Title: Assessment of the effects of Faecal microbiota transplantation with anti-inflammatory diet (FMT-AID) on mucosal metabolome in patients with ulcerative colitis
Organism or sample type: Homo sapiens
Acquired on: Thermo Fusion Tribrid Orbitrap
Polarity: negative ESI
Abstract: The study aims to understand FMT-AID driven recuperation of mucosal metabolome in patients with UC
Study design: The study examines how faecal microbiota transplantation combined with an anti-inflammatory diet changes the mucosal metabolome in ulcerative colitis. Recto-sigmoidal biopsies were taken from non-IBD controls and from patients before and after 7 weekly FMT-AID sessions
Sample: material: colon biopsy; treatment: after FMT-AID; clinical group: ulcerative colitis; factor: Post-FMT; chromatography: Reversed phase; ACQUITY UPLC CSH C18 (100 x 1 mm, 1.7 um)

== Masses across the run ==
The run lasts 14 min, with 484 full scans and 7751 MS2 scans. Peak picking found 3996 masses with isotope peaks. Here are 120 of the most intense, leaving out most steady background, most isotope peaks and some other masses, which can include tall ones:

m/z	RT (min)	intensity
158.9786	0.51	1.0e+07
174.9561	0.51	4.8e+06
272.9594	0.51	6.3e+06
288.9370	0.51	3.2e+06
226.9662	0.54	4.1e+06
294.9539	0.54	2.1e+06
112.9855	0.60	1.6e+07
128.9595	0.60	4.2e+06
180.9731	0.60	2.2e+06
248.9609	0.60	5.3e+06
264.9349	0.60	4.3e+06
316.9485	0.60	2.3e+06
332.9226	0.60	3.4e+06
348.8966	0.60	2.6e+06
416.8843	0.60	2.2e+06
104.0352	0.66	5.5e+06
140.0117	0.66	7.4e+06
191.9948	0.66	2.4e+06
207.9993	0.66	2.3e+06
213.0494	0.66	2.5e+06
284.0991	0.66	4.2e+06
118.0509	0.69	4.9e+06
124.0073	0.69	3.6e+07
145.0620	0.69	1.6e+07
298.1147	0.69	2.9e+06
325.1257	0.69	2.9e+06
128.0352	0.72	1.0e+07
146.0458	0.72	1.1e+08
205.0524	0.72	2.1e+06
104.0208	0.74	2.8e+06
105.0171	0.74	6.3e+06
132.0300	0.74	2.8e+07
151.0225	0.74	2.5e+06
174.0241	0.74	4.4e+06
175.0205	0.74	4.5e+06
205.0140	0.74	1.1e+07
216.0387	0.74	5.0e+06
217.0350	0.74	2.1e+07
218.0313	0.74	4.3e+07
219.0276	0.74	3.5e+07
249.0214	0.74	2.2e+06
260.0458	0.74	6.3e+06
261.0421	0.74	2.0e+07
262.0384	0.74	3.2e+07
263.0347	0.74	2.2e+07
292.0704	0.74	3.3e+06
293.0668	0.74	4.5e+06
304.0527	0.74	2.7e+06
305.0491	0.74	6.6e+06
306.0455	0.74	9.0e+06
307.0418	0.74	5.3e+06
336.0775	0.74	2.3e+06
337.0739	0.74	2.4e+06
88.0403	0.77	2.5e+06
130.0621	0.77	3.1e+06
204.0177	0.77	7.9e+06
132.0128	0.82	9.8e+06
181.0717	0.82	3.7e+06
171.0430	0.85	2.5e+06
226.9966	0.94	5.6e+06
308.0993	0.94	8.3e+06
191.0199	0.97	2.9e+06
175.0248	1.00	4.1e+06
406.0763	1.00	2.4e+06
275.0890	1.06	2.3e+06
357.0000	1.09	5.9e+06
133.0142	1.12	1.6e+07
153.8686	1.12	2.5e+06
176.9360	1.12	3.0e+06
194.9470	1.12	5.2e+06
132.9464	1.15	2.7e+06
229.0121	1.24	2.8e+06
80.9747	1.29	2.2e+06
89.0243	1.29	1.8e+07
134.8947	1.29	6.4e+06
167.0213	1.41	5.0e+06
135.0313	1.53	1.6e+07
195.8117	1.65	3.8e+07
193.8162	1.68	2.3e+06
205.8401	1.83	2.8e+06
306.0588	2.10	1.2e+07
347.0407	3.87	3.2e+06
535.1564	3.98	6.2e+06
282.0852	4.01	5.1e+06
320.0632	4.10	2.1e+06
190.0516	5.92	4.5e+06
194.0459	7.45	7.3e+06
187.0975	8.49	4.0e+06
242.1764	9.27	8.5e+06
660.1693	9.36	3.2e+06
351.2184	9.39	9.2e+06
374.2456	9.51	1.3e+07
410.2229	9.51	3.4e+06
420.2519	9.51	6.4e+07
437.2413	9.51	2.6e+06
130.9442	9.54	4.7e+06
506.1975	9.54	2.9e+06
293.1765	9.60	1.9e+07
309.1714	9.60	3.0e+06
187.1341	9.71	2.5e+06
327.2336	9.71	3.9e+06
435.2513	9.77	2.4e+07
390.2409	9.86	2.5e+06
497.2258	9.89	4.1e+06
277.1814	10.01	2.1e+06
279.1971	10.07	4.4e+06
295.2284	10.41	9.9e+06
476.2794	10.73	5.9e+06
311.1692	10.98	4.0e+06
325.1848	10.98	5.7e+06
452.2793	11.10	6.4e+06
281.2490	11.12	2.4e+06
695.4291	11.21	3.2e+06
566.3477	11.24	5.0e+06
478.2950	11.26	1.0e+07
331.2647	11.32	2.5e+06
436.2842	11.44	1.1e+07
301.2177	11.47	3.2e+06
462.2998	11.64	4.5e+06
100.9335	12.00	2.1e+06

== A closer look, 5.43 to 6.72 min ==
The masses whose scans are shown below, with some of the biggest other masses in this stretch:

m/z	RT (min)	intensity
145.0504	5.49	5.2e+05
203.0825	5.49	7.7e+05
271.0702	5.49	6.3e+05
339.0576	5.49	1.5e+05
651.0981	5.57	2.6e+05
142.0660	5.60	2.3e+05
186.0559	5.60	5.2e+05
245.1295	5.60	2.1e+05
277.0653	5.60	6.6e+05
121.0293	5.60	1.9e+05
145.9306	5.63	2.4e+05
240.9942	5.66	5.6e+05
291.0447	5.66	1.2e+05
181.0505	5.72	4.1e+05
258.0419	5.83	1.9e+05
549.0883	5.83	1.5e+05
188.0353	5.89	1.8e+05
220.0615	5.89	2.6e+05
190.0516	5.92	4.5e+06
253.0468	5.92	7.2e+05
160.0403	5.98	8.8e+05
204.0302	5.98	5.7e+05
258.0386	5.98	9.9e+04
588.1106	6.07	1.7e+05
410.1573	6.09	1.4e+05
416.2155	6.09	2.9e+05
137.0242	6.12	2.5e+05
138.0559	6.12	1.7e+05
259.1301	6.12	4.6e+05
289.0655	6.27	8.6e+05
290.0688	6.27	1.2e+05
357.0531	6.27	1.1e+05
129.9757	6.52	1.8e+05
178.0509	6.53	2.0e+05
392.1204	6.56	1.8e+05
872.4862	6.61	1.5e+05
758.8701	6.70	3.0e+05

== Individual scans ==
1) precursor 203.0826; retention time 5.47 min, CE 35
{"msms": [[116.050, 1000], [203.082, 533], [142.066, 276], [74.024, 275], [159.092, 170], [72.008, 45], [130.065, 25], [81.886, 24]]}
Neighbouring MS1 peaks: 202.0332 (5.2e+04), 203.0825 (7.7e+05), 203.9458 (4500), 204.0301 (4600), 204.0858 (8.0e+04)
Ion formula C11H11N2O2-; adduct and structure open. Estimated probability 1.00. Class: Indoles and derivatives.
Peak assignments:
- m/z 72.008 C2H2NO2-
- m/z 74.024 C2H4NO2-
- m/z 116.050 C8H6N- (C3H5NO2 lost)
- m/z 142.066 C10H8N- (CH3NO2 lost)
- m/z 159.092 C10H11N2- (CO2 lost)
- m/z 203.082 C11H11N2O2- (precursor)

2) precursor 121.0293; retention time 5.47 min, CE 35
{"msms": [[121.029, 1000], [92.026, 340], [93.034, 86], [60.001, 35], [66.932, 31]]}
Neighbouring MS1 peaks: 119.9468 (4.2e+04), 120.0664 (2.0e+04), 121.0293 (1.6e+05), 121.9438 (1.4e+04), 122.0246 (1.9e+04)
Ion formula C7H5O2-; adduct and structure open. Possibly formed in the source. Estimated probability 0.92.
Peak assignments:
- m/z 92.026 C6H4O-•
- m/z 93.034 C6H5O- (CO lost)
- m/z 121.029 C7H5O2- (precursor)

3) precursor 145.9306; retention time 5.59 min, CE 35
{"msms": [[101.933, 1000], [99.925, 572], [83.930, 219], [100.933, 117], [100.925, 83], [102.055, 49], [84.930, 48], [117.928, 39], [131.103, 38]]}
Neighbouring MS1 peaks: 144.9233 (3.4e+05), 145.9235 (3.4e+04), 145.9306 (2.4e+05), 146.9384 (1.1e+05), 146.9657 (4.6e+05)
Likely inorganic or metal-containing ion. Estimated probability 0.80.

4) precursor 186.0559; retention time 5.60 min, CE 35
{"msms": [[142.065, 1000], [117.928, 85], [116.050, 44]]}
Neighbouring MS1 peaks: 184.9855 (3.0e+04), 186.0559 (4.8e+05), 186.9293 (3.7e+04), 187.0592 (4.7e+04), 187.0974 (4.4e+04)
Ion C11H8NO2-, likely [M-H]- of C11H9NO2; structure open. Estimated probability 0.99. Class: Indoles and derivatives.
Peak assignments:
- m/z 116.050 C8H6N- (C3H2O2 lost)
- m/z 142.065 C10H8N- (CO2 lost)
Chance of each structure for C11H9NO2 [M-H]-:
- 36% Indoleacrylic acid, O=C(O)C=Cc1c[nH]c2ccccc12
- 64% something else

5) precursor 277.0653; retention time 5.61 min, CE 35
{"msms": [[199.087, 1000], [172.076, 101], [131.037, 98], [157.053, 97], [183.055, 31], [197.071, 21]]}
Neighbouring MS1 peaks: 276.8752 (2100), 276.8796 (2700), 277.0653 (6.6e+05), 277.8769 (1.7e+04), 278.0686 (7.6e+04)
Ion C13H13N2O3S-, likely [M-H]- of C13H14N2O3S; structure open. Estimated probability 0.93.
Peak assignments:
- m/z 172.076 C11H10NO-
- m/z 199.087 C12H11N2O- (CH2O2S lost)
Chance of each structure for C13H14N2O3S [M-H]-:
- 18% O=C(O)C1CSC(Cc2c[nH]c3ccc(O)cc23)N1
- 82% something else

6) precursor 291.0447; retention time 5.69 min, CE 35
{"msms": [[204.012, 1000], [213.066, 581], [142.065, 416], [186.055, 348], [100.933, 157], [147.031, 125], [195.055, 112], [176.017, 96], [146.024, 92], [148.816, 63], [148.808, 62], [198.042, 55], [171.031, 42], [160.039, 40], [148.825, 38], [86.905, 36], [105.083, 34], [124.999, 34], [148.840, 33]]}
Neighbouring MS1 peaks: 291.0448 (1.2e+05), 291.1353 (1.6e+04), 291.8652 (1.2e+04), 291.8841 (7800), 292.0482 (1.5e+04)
Tentative composition C13H11N2O4S-. This scan alone may not settle the call. Estimated probability 0.72.
Peak assignments:
- m/z 142.065 C10H8N-
- m/z 147.031 C8H5NO2-•
- m/z 160.039 C9H6NO2-
- m/z 176.017 C9H6NOS-
- m/z 186.055 C11H8NO2-
- m/z 195.055 C12H7N2O- (CH4O3S lost)
- m/z 204.012 C10H6NO2S- (C3H5NO2 lost)
- m/z 213.066 C12H9N2O2- (CH2O2S lost)

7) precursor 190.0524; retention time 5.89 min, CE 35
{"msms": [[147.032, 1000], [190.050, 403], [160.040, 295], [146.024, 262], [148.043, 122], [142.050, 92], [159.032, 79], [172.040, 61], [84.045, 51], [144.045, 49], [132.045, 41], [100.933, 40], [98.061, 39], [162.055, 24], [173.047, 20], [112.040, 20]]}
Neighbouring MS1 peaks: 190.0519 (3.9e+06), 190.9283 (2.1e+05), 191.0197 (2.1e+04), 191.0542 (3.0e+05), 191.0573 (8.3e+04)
Ion formula C10H8NO3-; adduct and structure open. Estimated probability 1.00.
Peak assignments:
- m/z 132.045 C8H6NO- (C2H2O2 lost)
- m/z 144.045 C9H6NO- (CH2O2 lost)
- m/z 147.032 C8H5NO2-•
- m/z 160.040 C9H6NO2- (CH2O lost)
- m/z 172.040 C10H6NO2- (H2O lost)
- m/z 190.050 C10H8NO3- (precursor)

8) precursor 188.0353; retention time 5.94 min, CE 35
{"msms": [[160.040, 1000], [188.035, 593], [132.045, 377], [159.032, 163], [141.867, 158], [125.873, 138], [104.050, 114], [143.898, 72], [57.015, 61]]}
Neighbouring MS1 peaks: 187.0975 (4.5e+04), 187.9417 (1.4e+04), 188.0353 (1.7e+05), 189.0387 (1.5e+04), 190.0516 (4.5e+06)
Ion formula C10H6NO3-; adduct and structure open. Estimated probability 1.00.
Peak assignments:
- m/z 104.050 C7H6N- (C3O3 lost)
- m/z 132.045 C8H6NO- (C2O2 lost)
- m/z 159.032 C9H5NO2-•
- m/z 160.040 C9H6NO2- (CO lost)
- m/z 188.035 C10H6NO3- (precursor)

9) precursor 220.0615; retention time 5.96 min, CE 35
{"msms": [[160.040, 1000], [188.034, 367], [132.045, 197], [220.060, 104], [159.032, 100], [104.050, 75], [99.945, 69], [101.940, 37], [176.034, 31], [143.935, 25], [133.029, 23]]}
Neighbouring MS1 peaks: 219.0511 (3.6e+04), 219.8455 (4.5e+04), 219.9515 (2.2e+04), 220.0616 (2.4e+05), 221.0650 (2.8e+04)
Ion formula C11H10NO4-; adduct and structure open. Estimated probability 1.00.
Peak assignments:
- m/z 104.050 C7H6N-
- m/z 132.045 C8H6NO- (C3H4O3 lost)
- m/z 160.040 C9H6NO2- (C2H4O2 lost)
- m/z 188.034 C10H6NO3- (CH4O lost)
- m/z 220.060 C11H10NO4- (precursor)

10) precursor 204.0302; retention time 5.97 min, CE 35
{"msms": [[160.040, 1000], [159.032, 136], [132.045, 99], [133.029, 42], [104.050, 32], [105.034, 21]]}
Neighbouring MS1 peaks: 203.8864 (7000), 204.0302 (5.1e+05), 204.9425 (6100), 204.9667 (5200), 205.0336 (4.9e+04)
Ion C10H6NO4-, likely [M-H]- of C10H7NO4; structure open. Estimated probability 0.99.
Peak assignments:
- m/z 132.045 C8H6NO- (C2O3 lost)
- m/z 133.029 C8H5O2- (C2HNO2 lost)
- m/z 159.032 C9H5NO2-•
- m/z 160.040 C9H6NO2- (CO2 lost)

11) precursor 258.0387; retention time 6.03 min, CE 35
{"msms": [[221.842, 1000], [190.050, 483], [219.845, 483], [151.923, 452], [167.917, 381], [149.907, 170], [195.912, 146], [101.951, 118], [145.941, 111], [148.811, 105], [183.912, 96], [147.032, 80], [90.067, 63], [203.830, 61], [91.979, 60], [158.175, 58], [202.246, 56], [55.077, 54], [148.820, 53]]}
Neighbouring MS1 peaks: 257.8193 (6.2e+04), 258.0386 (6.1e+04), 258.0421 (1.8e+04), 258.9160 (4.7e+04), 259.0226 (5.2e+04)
Appears at about the same time as scan 7, and the two masses fit one molecule, C10H9NO3, as [M-H]- there and [M-H+HCOONa]- here. That would make the ion C11H9NNaO5-.

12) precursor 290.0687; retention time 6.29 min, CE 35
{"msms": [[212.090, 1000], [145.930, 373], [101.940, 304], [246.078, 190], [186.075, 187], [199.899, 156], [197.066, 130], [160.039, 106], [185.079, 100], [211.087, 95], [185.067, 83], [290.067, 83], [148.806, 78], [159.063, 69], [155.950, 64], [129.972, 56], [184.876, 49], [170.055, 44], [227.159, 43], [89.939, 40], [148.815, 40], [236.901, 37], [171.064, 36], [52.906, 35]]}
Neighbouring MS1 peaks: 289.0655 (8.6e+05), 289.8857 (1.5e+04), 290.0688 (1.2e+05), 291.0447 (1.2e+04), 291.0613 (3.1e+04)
Ion formula C14H13N2O3S-; adduct and structure open. The selected precursor is its M+1 isotope peak.

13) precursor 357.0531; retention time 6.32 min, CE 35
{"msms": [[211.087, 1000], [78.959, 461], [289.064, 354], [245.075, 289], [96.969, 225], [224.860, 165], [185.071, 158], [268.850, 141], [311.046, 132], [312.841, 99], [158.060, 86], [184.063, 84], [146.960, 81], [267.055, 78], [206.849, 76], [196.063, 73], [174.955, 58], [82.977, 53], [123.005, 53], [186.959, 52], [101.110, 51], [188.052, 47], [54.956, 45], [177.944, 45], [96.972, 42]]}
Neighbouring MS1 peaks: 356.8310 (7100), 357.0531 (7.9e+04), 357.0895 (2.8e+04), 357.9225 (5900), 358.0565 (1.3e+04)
Tentative composition C15H14N2NaO5S-. Another ion of the same compound would help confirm this. Estimated probability 0.85.
Peak assignments:
- m/z 96.972 C2H2NaOS-
- m/z 158.060 C10H8NO-
- m/z 185.071 C11H9N2O-
- m/z 211.087 C13H11N2O-
- m/z 245.075 C13H13N2OS-
- m/z 267.055 C13H12N2NaOS- (C2H2O4 lost)
- m/z 289.064 C14H13N2O3S- (CHNaO2 lost)
- m/z 311.046 C14H12N2NaO3S- (CH2O2 lost)

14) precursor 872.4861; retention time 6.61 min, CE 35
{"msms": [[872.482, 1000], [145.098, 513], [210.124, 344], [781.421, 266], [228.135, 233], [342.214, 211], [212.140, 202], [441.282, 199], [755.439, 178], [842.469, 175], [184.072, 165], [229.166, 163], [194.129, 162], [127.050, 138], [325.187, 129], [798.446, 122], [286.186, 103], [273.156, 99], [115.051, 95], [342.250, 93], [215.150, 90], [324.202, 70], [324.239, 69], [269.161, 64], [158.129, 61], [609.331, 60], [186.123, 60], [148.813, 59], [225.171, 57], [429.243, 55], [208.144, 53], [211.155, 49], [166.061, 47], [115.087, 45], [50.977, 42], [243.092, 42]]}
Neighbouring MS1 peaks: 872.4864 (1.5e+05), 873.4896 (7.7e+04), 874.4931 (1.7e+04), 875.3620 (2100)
Mass differences fit CH2O to 842.469.

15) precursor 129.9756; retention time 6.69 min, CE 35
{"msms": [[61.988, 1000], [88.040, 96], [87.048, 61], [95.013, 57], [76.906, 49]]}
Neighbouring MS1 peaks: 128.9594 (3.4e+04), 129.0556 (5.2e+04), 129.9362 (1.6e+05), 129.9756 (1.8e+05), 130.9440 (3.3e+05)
No annotation. The spectrum may be mixed.

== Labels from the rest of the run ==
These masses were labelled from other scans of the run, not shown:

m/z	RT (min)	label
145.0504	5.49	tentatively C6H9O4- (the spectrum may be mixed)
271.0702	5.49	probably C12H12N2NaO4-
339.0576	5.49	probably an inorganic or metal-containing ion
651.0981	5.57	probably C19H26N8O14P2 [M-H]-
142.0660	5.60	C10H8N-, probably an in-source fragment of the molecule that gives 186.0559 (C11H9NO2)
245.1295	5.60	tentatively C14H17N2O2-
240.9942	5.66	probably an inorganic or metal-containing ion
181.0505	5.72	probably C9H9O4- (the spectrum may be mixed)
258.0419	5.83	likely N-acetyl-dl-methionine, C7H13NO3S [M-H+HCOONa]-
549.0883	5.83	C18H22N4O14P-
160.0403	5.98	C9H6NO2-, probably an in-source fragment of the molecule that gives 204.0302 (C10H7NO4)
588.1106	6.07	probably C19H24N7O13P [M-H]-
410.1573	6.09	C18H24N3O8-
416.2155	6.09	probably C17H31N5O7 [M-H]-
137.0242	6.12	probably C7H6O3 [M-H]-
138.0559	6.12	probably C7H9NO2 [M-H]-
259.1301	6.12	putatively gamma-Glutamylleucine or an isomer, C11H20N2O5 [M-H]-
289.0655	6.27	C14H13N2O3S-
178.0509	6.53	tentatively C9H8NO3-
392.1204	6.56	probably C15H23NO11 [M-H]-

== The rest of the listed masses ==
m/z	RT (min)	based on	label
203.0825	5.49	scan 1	C11H11N2O2-
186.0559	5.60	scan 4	probably C11H9NO2 [M-H]-
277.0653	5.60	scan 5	probably C13H14N2O3S [M-H]-
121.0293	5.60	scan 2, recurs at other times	C7H5O2- (perhaps background, or a peak's tail)
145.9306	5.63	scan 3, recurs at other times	probably an inorganic or metal-containing ion (perhaps background, or a peak's tail)
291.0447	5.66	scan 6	tentatively C13H11N2O4S-
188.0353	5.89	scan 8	C10H6NO3-
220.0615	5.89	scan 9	C11H10NO4-
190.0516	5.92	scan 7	C10H8NO3-, which with 253.0468 and 258.0386 fits [M-H]- of C10H9NO3
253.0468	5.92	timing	probably [M+NO3]- of the molecule that gives 190.0516 (C10H9NO3)
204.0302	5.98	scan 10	probably C10H7NO4 [M-H]-
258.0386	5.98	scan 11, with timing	probably [M-H+HCOONa]- of the molecule that gives 190.0516 (C10H9NO3)
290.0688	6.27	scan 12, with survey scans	probably an isotope peak of 289.0655
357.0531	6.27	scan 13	tentatively C15H14N2NaO5S-
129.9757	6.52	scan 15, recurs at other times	not assigned (perhaps background, or a peak's tail)
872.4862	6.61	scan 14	not assigned
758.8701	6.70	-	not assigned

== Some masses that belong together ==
- At 5.60 min, 2 masses probably come from one molecule, C11H9NO2: 186.0559 [M-H]- and 142.0660 fragment.
- At 5.92 min, 3 masses probably come from one molecule, C10H9NO3: 190.0516 [M-H]-, 253.0468 [M+NO3]- and 258.0386 [M-H+HCOONa]-.
- At 5.98 min, 2 masses probably come from one molecule, C10H7NO4: 204.0302 [M-H]- and 160.0403 fragment.